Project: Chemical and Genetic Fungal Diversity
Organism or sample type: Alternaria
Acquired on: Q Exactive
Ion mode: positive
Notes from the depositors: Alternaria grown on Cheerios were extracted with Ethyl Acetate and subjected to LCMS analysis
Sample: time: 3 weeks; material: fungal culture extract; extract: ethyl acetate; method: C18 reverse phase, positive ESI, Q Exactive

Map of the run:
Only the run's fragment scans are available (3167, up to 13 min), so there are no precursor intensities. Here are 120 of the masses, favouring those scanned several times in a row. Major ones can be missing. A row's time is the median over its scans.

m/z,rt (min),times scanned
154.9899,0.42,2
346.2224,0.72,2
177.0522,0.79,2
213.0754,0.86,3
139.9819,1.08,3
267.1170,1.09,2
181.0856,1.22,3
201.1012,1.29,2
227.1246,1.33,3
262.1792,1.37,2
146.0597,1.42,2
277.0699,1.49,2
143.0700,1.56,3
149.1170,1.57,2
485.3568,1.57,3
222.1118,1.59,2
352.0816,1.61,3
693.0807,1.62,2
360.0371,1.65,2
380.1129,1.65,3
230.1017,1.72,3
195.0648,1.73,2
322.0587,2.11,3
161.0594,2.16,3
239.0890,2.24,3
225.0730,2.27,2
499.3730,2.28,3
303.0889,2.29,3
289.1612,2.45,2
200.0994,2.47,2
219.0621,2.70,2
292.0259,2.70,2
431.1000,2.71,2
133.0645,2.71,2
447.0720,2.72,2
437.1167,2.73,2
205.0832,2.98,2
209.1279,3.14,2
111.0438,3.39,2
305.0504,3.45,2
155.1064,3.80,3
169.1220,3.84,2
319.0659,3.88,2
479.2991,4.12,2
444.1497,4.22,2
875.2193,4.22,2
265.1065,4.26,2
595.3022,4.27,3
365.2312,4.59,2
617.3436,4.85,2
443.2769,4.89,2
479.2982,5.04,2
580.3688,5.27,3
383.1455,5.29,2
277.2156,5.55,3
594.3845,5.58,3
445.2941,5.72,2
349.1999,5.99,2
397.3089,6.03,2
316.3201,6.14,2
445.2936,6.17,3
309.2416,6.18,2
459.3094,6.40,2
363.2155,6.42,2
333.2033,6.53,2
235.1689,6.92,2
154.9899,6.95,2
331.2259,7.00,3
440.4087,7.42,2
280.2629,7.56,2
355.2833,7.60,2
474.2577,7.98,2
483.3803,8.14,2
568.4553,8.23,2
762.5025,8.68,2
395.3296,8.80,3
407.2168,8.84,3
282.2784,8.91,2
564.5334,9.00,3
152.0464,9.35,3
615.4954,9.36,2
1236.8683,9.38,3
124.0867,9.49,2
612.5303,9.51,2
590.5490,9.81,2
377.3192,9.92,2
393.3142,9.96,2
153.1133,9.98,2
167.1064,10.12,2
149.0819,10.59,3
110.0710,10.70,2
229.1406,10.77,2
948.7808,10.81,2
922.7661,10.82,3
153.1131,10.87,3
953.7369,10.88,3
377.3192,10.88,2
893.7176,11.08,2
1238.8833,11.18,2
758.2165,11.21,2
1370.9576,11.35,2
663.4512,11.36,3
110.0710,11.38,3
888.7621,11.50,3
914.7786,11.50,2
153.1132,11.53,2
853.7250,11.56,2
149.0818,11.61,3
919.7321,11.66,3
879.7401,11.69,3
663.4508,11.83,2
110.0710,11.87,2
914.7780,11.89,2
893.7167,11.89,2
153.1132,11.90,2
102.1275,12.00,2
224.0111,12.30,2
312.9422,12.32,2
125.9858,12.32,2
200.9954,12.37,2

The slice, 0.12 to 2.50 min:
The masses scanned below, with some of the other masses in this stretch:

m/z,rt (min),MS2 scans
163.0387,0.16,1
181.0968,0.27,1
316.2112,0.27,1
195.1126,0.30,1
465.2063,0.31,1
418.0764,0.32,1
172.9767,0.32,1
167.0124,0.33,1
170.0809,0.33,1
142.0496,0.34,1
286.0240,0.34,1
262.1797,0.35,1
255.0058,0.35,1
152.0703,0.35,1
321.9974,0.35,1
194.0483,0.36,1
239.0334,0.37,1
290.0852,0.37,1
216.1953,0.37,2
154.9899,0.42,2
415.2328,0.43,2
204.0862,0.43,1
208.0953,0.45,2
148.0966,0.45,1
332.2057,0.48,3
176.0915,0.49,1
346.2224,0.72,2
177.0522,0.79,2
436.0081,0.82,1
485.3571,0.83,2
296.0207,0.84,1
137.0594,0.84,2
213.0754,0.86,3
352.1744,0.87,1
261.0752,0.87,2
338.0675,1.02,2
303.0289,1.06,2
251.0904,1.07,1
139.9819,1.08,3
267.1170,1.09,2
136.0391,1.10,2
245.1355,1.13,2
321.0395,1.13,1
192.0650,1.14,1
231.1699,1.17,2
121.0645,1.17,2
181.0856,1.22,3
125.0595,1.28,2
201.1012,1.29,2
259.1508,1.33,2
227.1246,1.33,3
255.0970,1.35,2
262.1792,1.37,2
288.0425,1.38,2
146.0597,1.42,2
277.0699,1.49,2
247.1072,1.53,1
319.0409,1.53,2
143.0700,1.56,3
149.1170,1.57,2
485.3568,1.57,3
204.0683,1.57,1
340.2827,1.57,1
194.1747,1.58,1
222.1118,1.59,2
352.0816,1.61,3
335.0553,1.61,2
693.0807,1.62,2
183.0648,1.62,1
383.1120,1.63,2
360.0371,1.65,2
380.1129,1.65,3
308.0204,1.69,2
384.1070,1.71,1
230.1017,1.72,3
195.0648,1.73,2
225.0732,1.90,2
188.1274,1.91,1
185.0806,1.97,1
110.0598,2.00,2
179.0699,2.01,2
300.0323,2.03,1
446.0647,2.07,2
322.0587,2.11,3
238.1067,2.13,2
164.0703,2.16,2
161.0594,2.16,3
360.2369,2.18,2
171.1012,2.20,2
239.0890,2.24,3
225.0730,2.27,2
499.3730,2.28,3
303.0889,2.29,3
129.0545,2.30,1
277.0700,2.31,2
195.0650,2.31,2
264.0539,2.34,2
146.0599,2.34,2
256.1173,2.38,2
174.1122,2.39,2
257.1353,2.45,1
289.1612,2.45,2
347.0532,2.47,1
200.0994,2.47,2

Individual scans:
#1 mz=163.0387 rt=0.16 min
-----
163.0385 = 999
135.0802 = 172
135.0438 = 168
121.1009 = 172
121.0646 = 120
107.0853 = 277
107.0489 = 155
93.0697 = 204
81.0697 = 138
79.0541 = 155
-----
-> Mass differences fit CO to 135.0438. By mass alone: 107.0489 C7H7O+.

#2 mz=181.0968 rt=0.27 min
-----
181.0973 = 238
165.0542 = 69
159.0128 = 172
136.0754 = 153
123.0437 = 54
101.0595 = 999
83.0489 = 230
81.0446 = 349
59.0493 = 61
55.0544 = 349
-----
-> Tentative composition C9H13N2O2+.
Fragment ions:
  m/z 181.0973 C9H13N2O2+ precursor
  m/z 136.0754 C8H10NO+ (loss of CH3NO)
  m/z 123.0437 C7H7O2+ (loss of C2H6N2)
  m/z 101.0595 C5H9O2+ (loss of C4H4N2)
  m/z 83.0489 C5H7O+ (loss of C4H6N2O)
  m/z 81.0446 C4H5N2+
  m/z 59.0493 C3H7O+
  m/z 55.0544 C4H7+

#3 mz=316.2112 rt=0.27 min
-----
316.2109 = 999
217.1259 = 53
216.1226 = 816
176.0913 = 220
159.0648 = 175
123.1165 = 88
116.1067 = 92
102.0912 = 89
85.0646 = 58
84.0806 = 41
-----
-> [M+H]+ of C16H29NO5; best candidate, uncertain: COC(=O)CCC(=O)OCCN1C(C)(C)CC(O)CC1(C)C.
Fragment ions:
  m/z 316.2109 C16H30NO5+ precursor
  m/z 216.1226 C10H18NO4+
  m/z 176.0913 C7H14NO4+
  m/z 159.0648 C7H11O4+
  m/z 123.1165 C9H15+
  m/z 116.1067 C6H14NO+
  m/z 102.0912 C5H12NO+
  m/z 85.0646 C5H9O+
  m/z 84.0806 C5H10N+
Ranked candidates for C16H29NO5 [M+H]+:
  COC(=O)CCC(=O)OCCN1C(C)(C)CC(O)CC1(C)C, p=0.65
  C=C(CC(=O)OC)OOCCN1C(C)(C)CC(O)CC1(C)C, p=0.06
  COC(=O)CCC(=O)OCCN1C(C)(C)CCC(O)C1(C)C, p=0.03
  other, p=0.26

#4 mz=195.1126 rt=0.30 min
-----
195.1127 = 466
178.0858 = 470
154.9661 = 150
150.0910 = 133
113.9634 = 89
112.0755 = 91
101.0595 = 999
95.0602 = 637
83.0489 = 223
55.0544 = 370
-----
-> Tentative composition C10H15N2O2+.
Fragment ions:
  m/z 195.1127 C10H15N2O2+ precursor
  m/z 178.0858 C10H12NO2+ (loss of NH3)
  m/z 150.0910 C9H12NO+ (loss of CH3NO)
  m/z 112.0755 C6H10NO+ (loss of C4H5NO)
  m/z 101.0595 C5H9O2+ (loss of C5H6N2)
  m/z 95.0602 C5H7N2+
  m/z 83.0489 C5H7O+
  m/z 55.0544 C4H7+

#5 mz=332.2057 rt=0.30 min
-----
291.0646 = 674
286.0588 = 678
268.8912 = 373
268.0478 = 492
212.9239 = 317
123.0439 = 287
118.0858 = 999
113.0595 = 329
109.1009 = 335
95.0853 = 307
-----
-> Tentative composition C16H30NO6+. This scan alone may not settle the call.

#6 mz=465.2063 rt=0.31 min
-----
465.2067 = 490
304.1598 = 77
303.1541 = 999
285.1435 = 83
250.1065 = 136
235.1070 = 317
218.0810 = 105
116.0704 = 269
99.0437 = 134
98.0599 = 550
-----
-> Tentatively COC1=C(NC(CCC(N)=O)COC2OC(CO)C(O)C(O)C2O)CC(O)(CO)CC1=O or a related isomer (C19H32N2O11, [M+H]+).
Fragment ions:
  m/z 465.2067 C19H33N2O11+ precursor
  m/z 303.1541 C13H23N2O6+
  m/z 285.1435 C13H21N2O5+
  m/z 250.1065 C13H16NO4+
  m/z 235.1070 C12H15N2O3+
  m/z 218.0810 C12H12NO3+
  m/z 116.0704 C5H10NO2+
  m/z 99.0437 C5H7O2+
  m/z 98.0599 C5H8NO+
Ranked candidates for C19H32N2O11 [M+H]+:
  COC1=C(NC(CCC(N)=O)COC2OC(CO)C(O)C(O)C2O)CC(O)(CO)CC1=O, p=0.26
  COC1=C(NC(CCC(N)=O)COC2C(CO)OC(O)C(O)C2O)CC(O)(CO)CC1=O, p=0.13
  other, p=0.61

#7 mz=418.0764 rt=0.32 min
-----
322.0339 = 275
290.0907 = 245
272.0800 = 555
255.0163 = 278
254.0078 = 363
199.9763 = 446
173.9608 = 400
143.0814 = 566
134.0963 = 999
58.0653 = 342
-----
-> Reads as inorganic or metal-containing ion. This scan alone may not settle the call.

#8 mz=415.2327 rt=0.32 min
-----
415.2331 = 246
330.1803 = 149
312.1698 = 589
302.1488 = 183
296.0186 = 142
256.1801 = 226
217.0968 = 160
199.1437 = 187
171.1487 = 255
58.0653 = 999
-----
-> Tentative: Tentoxin (C22H30N4O4, [M+H]+), CC(C)CC1NC(=O)C(C)N(C)C(=O)CNC(=O)C(=Cc2ccccc2)N(C)C1=O, or a close isomer.
Fragment ions:
  m/z 415.2331 C22H31N4O4+ precursor
  m/z 330.1803 C18H24N3O3+ (loss of C4H7NO)
  m/z 312.1698 C18H22N3O2+
  m/z 256.1801 C16H22N3+
  m/z 217.0968 C12H13N2O2+
  m/z 199.1437 C10H19N2O2+
  m/z 171.1487 C9H19N2O+
  m/z 58.0653 C3H8N+

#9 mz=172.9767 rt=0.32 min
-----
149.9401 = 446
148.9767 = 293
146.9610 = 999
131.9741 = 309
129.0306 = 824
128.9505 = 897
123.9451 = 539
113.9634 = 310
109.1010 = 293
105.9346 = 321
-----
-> Reads as inorganic or metal-containing ion.

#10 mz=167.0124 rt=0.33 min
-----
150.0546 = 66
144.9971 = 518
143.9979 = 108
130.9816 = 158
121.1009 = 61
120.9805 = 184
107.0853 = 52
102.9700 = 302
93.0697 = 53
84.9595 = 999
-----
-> Reads as inorganic or metal-containing ion.

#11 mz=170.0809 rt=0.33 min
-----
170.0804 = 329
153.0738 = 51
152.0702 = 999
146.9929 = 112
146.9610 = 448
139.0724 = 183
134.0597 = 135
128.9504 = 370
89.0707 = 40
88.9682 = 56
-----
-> Likely formula C8H11NO3 ([M+H]+, ion C8H12NO3+).
Fragment ions:
  m/z 170.0804 C8H12NO3+ precursor
  m/z 152.0702 C8H10NO2+ (loss of H2O)
  m/z 134.0597 C8H8NO+ (loss of 2 H2O)
Ranked candidates for C8H11NO3 [M+H]+:
  Norepinephrine, NCC(O)c1ccc(O)c(O)c1, p=0.36
  pyridoxine, Cc1ncc(CO)c(CO)c1O, p=0.05
  other, p=0.59

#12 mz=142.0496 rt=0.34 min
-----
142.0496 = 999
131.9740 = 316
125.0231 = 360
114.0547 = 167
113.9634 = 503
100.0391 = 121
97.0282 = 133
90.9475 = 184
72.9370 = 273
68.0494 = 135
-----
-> The ion is C6H8NO3+. This scan alone may not settle the call.

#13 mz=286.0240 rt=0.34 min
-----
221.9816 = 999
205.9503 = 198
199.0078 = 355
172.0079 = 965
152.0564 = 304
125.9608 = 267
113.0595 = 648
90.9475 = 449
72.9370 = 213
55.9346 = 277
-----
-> Reads as inorganic or metal-containing ion.

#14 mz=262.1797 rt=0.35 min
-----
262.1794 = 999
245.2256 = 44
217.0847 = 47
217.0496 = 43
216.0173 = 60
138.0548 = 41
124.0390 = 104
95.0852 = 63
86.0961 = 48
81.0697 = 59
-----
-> Tentative composition C16H24NO2+. This scan alone may not settle the call.
Fragment ions:
  m/z 262.1794 C16H24NO2+ precursor
  m/z 138.0548 C7H8NO2+
  m/z 124.0390 C6H6NO2+
  m/z 95.0852 C7H11+
  m/z 86.0961 C5H12N+
  m/z 81.0697 C6H9+
Ranked candidates for C16H23NO2 [M+H]+:
  Betaprodine, CCC(=O)OC1(c2ccccc2)CCN(C)CC1C, p=0.27
  other, p=0.73

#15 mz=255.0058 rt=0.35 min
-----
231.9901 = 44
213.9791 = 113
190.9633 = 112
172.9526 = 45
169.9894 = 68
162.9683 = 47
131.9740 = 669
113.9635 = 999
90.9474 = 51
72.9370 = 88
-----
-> Likely iron adduct ion: FeC8H11N2O4+.

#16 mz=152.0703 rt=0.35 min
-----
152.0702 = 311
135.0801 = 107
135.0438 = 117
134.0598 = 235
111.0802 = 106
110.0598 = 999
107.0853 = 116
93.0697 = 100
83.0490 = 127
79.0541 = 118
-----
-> The ion is C8H10NO2+.
Fragment ions:
  m/z 152.0702 C8H10NO2+ precursor
  m/z 135.0438 C8H7O2+ (loss of NH3)
  m/z 134.0598 C8H8NO+ (loss of H2O)
  m/z 110.0598 C6H8NO+ (loss of C2H2O)
  m/z 93.0697 C7H9+ (loss of CHNO2)
  m/z 83.0490 C5H7O+ (loss of C3H3NO)
  m/z 79.0541 C6H7+ (loss of C2H3NO2)

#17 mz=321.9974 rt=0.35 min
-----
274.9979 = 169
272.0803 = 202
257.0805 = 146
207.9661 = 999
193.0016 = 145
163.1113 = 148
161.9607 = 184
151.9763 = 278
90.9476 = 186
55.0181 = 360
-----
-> Likely iron adduct ion: FeC9H14O9+.

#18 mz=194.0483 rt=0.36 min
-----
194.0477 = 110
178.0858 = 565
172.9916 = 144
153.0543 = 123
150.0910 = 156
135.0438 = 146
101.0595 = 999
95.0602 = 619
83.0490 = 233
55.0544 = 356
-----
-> By mass alone: 101.0595 C5H9O2+, 83.0490 C5H7O+, 55.0544 C4H7+.

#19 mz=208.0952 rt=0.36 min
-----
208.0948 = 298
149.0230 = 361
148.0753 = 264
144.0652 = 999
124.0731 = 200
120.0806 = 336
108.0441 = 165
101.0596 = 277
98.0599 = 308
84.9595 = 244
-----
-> Mass differences fit C3H9N to 149.0230, C2H4O2 to 148.0753. By mass alone: 144.0652 C6H10NO3+, 120.0806 C8H10N+, 108.0441 C6H6NO+, 101.0596 C5H9O2+, 98.0599 C5H8NO+.

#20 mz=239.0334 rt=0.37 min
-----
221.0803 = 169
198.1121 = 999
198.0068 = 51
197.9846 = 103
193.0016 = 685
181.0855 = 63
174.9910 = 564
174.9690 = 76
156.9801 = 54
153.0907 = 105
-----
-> Reads as metal adduct ion.

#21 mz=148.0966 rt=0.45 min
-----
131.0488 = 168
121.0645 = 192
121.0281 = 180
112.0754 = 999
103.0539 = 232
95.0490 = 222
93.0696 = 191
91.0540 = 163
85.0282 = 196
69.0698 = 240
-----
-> Mass differences fit 2 H2O to 112.0754. Tentative formulas, best first: C6H14NO3+, score 0.72. Top candidate: [M+H]+ of C6H13NO3. Under C6H14NO3+: fragment formulas: 112.0754 C6H10NO+, 95.0490 C6H7O+, 85.0282 C4H5O2+, 69.0698 C5H9+.

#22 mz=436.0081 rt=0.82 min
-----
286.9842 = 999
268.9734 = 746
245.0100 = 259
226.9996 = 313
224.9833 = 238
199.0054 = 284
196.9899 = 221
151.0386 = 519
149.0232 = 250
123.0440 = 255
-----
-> By mass alone: 123.0440 C7H7O2+.

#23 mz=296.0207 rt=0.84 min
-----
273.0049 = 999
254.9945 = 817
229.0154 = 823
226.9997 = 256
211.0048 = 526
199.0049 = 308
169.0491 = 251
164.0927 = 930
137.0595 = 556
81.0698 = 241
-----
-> Likely iron adduct ion: FeC11H14NO5+.

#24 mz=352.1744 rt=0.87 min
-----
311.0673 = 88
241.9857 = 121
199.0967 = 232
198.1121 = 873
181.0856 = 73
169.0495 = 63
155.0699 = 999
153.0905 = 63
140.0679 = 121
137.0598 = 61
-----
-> Tentative composition C18H26NO6+.
Fragment ions:
  m/z 199.0967 C10H15O4+
  m/z 198.1121 C10H16NO3+
  m/z 181.0856 C10H13O3+
  m/z 169.0495 C8H9O4+
  m/z 155.0699 C8H11O3+
  m/z 153.0905 C9H13O2+
  m/z 137.0598 C8H9O2+

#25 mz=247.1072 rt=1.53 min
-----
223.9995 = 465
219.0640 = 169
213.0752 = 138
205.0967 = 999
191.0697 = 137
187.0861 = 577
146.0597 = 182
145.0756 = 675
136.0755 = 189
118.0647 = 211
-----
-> Likely formula C13H14N2O3 ([M+H]+, ion C13H15N2O3+).
Fragment ions:
  m/z 205.0967 C11H13N2O2+ (loss of C2H2O)
  m/z 191.0697 C11H11O3+ (loss of C2H4N2)
  m/z 187.0861 C11H11N2O+ (loss of C2H4O2)
  m/z 146.0597 C9H8NO+
  m/z 145.0756 C9H9N2+
  m/z 136.0755 C8H10NO+
  m/z 118.0647 C8H8N+

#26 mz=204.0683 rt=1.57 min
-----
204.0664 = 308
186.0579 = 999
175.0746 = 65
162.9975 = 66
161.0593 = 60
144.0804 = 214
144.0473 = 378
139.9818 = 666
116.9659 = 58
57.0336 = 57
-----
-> Mass differences fit H2O to 186.0579, C2H4O2 to 144.0473. By mass alone: 57.0336 C3H5O+.

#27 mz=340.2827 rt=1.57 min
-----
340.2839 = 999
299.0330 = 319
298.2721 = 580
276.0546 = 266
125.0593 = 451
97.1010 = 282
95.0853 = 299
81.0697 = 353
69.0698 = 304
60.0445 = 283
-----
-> Tentative composition C20H38NO3+.
Fragment ions:
  m/z 340.2839 C20H38NO3+ precursor
  m/z 125.0593 C7H9O2+
  m/z 97.1010 C7H13+
  m/z 95.0853 C7H11+
  m/z 81.0697 C6H9+
  m/z 69.0698 C5H9+
  m/z 60.0445 C2H6NO+

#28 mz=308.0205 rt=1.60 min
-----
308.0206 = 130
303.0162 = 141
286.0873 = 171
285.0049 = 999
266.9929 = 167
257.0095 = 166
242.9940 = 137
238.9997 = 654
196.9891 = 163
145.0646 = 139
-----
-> Reads as metal adduct ion.

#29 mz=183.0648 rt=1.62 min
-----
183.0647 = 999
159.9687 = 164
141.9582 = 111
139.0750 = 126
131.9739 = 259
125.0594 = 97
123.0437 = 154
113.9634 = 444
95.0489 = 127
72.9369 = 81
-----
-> Likely formula C9H10O4 ([M+H]+, ion C9H11O4+).

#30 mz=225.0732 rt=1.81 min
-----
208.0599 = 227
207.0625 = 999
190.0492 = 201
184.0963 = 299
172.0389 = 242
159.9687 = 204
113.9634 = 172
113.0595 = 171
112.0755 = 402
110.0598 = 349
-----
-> Likely formula C9H14O5 ([M+Na]+, ion C9H14NaO5+). Some main peaks are unassigned, so the spectrum may be mixed.

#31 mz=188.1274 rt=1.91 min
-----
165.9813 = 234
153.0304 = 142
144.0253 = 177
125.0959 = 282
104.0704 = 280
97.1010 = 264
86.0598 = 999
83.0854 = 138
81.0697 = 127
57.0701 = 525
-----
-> Likely formula C9H17NO3 ([M+H]+, ion C9H18NO3+).
Fragment ions:
  m/z 125.0959 C8H13O+ (loss of CH5NO2)
  m/z 104.0704 C4H10NO2+ (loss of C5H8O)
  m/z 97.1010 C7H13+ (loss of C2H5NO3)
  m/z 86.0598 C4H8NO+
  m/z 83.0854 C6H11+
  m/z 81.0697 C6H9+
  m/z 57.0701 C4H9+

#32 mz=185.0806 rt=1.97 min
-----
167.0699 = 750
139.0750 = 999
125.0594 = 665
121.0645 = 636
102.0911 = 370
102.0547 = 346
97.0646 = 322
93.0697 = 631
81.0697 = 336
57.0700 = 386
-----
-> Likely formula C9H12O4 ([M+H]+, ion C9H13O4+).
Fragment ions:
  m/z 167.0699 C9H11O3+ (loss of H2O)
  m/z 139.0750 C8H11O2+ (loss of CH2O2)
  m/z 125.0594 C7H9O2+ (loss of C2H4O2)
  m/z 121.0645 C8H9O+ (loss of CH2O2 + H2O)
  m/z 97.0646 C6H9O+ (loss of C3H4O3)
  m/z 93.0697 C7H9+ (loss of C2H4O4)
  m/z 81.0697 C6H9+
  m/z 57.0700 C4H9+

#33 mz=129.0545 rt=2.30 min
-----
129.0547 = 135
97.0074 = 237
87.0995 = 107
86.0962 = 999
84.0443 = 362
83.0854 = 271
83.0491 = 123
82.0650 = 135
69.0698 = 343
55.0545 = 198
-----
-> Mass differences fit CH2O2 to 83.0491, C2H2O3 to 55.0545. By mass alone: 84.0443 C4H6NO+, 83.0491 C5H7O+, 69.0698 C5H9+, 55.0545 C4H7+.

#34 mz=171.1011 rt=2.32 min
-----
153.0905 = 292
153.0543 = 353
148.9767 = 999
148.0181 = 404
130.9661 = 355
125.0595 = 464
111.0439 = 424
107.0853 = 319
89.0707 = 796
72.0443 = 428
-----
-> Likely formula C9H14O3 ([M+H]+, ion C9H15O3+).

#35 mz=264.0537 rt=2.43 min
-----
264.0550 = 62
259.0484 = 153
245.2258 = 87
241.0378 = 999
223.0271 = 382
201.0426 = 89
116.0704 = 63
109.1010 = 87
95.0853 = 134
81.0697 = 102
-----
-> By mass alone: 116.0704 C5H10NO2+, 109.1010 C8H13+, 95.0853 C7H11+, 81.0697 C6H9+.

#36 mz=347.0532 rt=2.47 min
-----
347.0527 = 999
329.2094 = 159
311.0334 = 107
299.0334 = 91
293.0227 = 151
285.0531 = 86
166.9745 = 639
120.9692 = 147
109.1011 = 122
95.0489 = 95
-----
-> Mass differences fit 2 H2O to 311.0334, 3 H2O to 293.0227. By mass alone: 109.1011 C8H13+, 95.0489 C6H7O+.

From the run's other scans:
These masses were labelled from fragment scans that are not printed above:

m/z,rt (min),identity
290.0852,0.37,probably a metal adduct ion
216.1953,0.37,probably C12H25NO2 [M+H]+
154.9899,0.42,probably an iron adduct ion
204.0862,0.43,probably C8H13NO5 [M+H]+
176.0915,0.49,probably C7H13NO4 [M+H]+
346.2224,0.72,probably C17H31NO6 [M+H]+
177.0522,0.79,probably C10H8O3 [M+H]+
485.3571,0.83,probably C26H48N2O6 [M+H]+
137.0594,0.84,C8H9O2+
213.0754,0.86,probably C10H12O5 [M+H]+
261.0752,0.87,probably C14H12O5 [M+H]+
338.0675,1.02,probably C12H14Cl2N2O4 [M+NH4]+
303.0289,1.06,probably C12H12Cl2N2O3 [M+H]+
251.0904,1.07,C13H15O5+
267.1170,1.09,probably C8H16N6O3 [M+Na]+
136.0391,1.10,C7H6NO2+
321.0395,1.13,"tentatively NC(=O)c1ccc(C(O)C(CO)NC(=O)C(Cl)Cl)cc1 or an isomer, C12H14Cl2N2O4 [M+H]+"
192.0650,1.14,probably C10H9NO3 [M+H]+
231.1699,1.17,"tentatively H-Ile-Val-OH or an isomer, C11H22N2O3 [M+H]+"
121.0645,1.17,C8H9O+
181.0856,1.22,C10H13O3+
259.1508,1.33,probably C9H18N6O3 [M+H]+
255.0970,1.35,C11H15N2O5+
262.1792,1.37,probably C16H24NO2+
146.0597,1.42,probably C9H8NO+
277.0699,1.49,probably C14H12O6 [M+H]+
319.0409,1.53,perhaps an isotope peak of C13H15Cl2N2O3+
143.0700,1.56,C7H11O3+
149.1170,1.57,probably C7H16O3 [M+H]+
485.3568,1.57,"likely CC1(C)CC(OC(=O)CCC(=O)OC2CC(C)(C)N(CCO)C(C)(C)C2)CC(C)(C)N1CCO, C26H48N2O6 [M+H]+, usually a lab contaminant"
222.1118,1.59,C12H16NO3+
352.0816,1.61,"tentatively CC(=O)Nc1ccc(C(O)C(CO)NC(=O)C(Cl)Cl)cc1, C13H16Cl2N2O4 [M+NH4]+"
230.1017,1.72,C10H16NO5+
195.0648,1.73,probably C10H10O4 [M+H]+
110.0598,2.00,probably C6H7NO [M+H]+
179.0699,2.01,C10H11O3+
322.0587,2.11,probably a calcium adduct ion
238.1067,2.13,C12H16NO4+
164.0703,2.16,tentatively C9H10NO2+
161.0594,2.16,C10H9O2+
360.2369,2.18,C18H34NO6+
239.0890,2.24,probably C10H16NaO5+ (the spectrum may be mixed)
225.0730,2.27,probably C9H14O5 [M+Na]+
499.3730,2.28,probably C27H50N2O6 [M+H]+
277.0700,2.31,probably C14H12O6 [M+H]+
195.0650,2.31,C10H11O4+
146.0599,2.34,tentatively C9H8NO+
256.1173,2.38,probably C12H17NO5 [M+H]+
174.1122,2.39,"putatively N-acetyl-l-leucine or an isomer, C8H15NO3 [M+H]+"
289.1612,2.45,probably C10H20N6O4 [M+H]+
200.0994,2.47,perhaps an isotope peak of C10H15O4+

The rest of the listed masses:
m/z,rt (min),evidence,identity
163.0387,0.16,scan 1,unknown
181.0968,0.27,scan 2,tentatively C9H13N2O2+
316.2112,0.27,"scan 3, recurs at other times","tentatively COC(=O)CCC(=O)OCCN1C(C)(C)CC(O)CC1(C)C, C16H29NO5 [M+H]+, usually a lab contaminant (perhaps background, or a peak's tail)"
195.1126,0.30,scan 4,tentatively C10H15N2O2+
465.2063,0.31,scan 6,"tentatively COC1=C(NC(CCC(N)=O)COC2OC(CO)C(O)C(O)C2O)CC(O)(CO)CC1=O or an isomer, C19H32N2O11 [M+H]+"
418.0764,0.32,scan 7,probably an inorganic or metal-containing ion
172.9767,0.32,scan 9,probably an inorganic or metal-containing ion
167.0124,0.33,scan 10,probably an inorganic or metal-containing ion
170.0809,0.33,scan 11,probably C8H11NO3 [M+H]+
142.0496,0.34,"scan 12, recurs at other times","probably C6H8NO3+ (perhaps background, or a peak's tail)"
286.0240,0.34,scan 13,probably an inorganic or metal-containing ion
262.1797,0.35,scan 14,tentatively C16H24NO2+
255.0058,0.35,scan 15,probably an iron adduct ion
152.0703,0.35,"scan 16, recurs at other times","C8H10NO2+ (perhaps background, or a peak's tail)"
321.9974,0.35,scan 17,probably an iron adduct ion
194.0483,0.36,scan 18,unknown
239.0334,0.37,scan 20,probably a metal adduct ion
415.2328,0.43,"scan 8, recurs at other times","tentatively Tentoxin or an isomer, C22H30N4O4 [M+H]+ (perhaps background, or a peak's tail)"
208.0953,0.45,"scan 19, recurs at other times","unknown (perhaps background, or a peak's tail)"
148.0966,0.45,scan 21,unknown
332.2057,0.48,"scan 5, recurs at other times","tentatively C16H30NO6+ (perhaps background, or a peak's tail)"
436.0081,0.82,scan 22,unknown
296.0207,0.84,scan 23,probably an iron adduct ion
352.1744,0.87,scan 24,tentatively C18H26NO6+
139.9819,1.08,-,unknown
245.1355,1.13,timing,probably [M+H]+ of the molecule that gives 267.1170 (C8H16N6O3)
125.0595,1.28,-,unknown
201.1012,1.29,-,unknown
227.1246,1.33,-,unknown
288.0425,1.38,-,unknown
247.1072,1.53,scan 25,probably C13H14N2O3 [M+H]+
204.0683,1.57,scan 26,unknown
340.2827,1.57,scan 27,tentatively C20H38NO3+
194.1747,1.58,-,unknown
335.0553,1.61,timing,probably [M+H]+ of the molecule that gives 352.0816 (tentatively CC(=O)Nc1ccc(C(O)C(CO)NC(=O)C(Cl)Cl)cc1)
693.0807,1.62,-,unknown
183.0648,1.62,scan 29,probably C9H10O4 [M+H]+
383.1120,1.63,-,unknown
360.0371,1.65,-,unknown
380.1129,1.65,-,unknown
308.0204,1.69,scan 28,probably a metal adduct ion
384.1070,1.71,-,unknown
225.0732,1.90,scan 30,probably C9H14O5 [M+Na]+ (the spectrum may be mixed)
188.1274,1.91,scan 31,probably C9H17NO3 [M+H]+
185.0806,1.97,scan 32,probably C9H12O4 [M+H]+
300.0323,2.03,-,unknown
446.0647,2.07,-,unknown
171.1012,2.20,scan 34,probably C9H14O3 [M+H]+
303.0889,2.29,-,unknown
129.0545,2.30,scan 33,unknown
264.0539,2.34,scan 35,unknown
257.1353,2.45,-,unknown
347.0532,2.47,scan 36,unknown

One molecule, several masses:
- At 1.09 min, 2 masses probably come from one molecule, C8H16N6O3: 267.1170 [M+Na]+ and 245.1355 [M+H]+.
- At 1.61 min, 2 masses probably come from one molecule, tentatively CC(=O)Nc1ccc(C(O)C(CO)NC(=O)C(Cl)Cl)cc1 (C13H16Cl2N2O4): 352.0816 [M+NH4]+ and 335.0553 [M+H]+.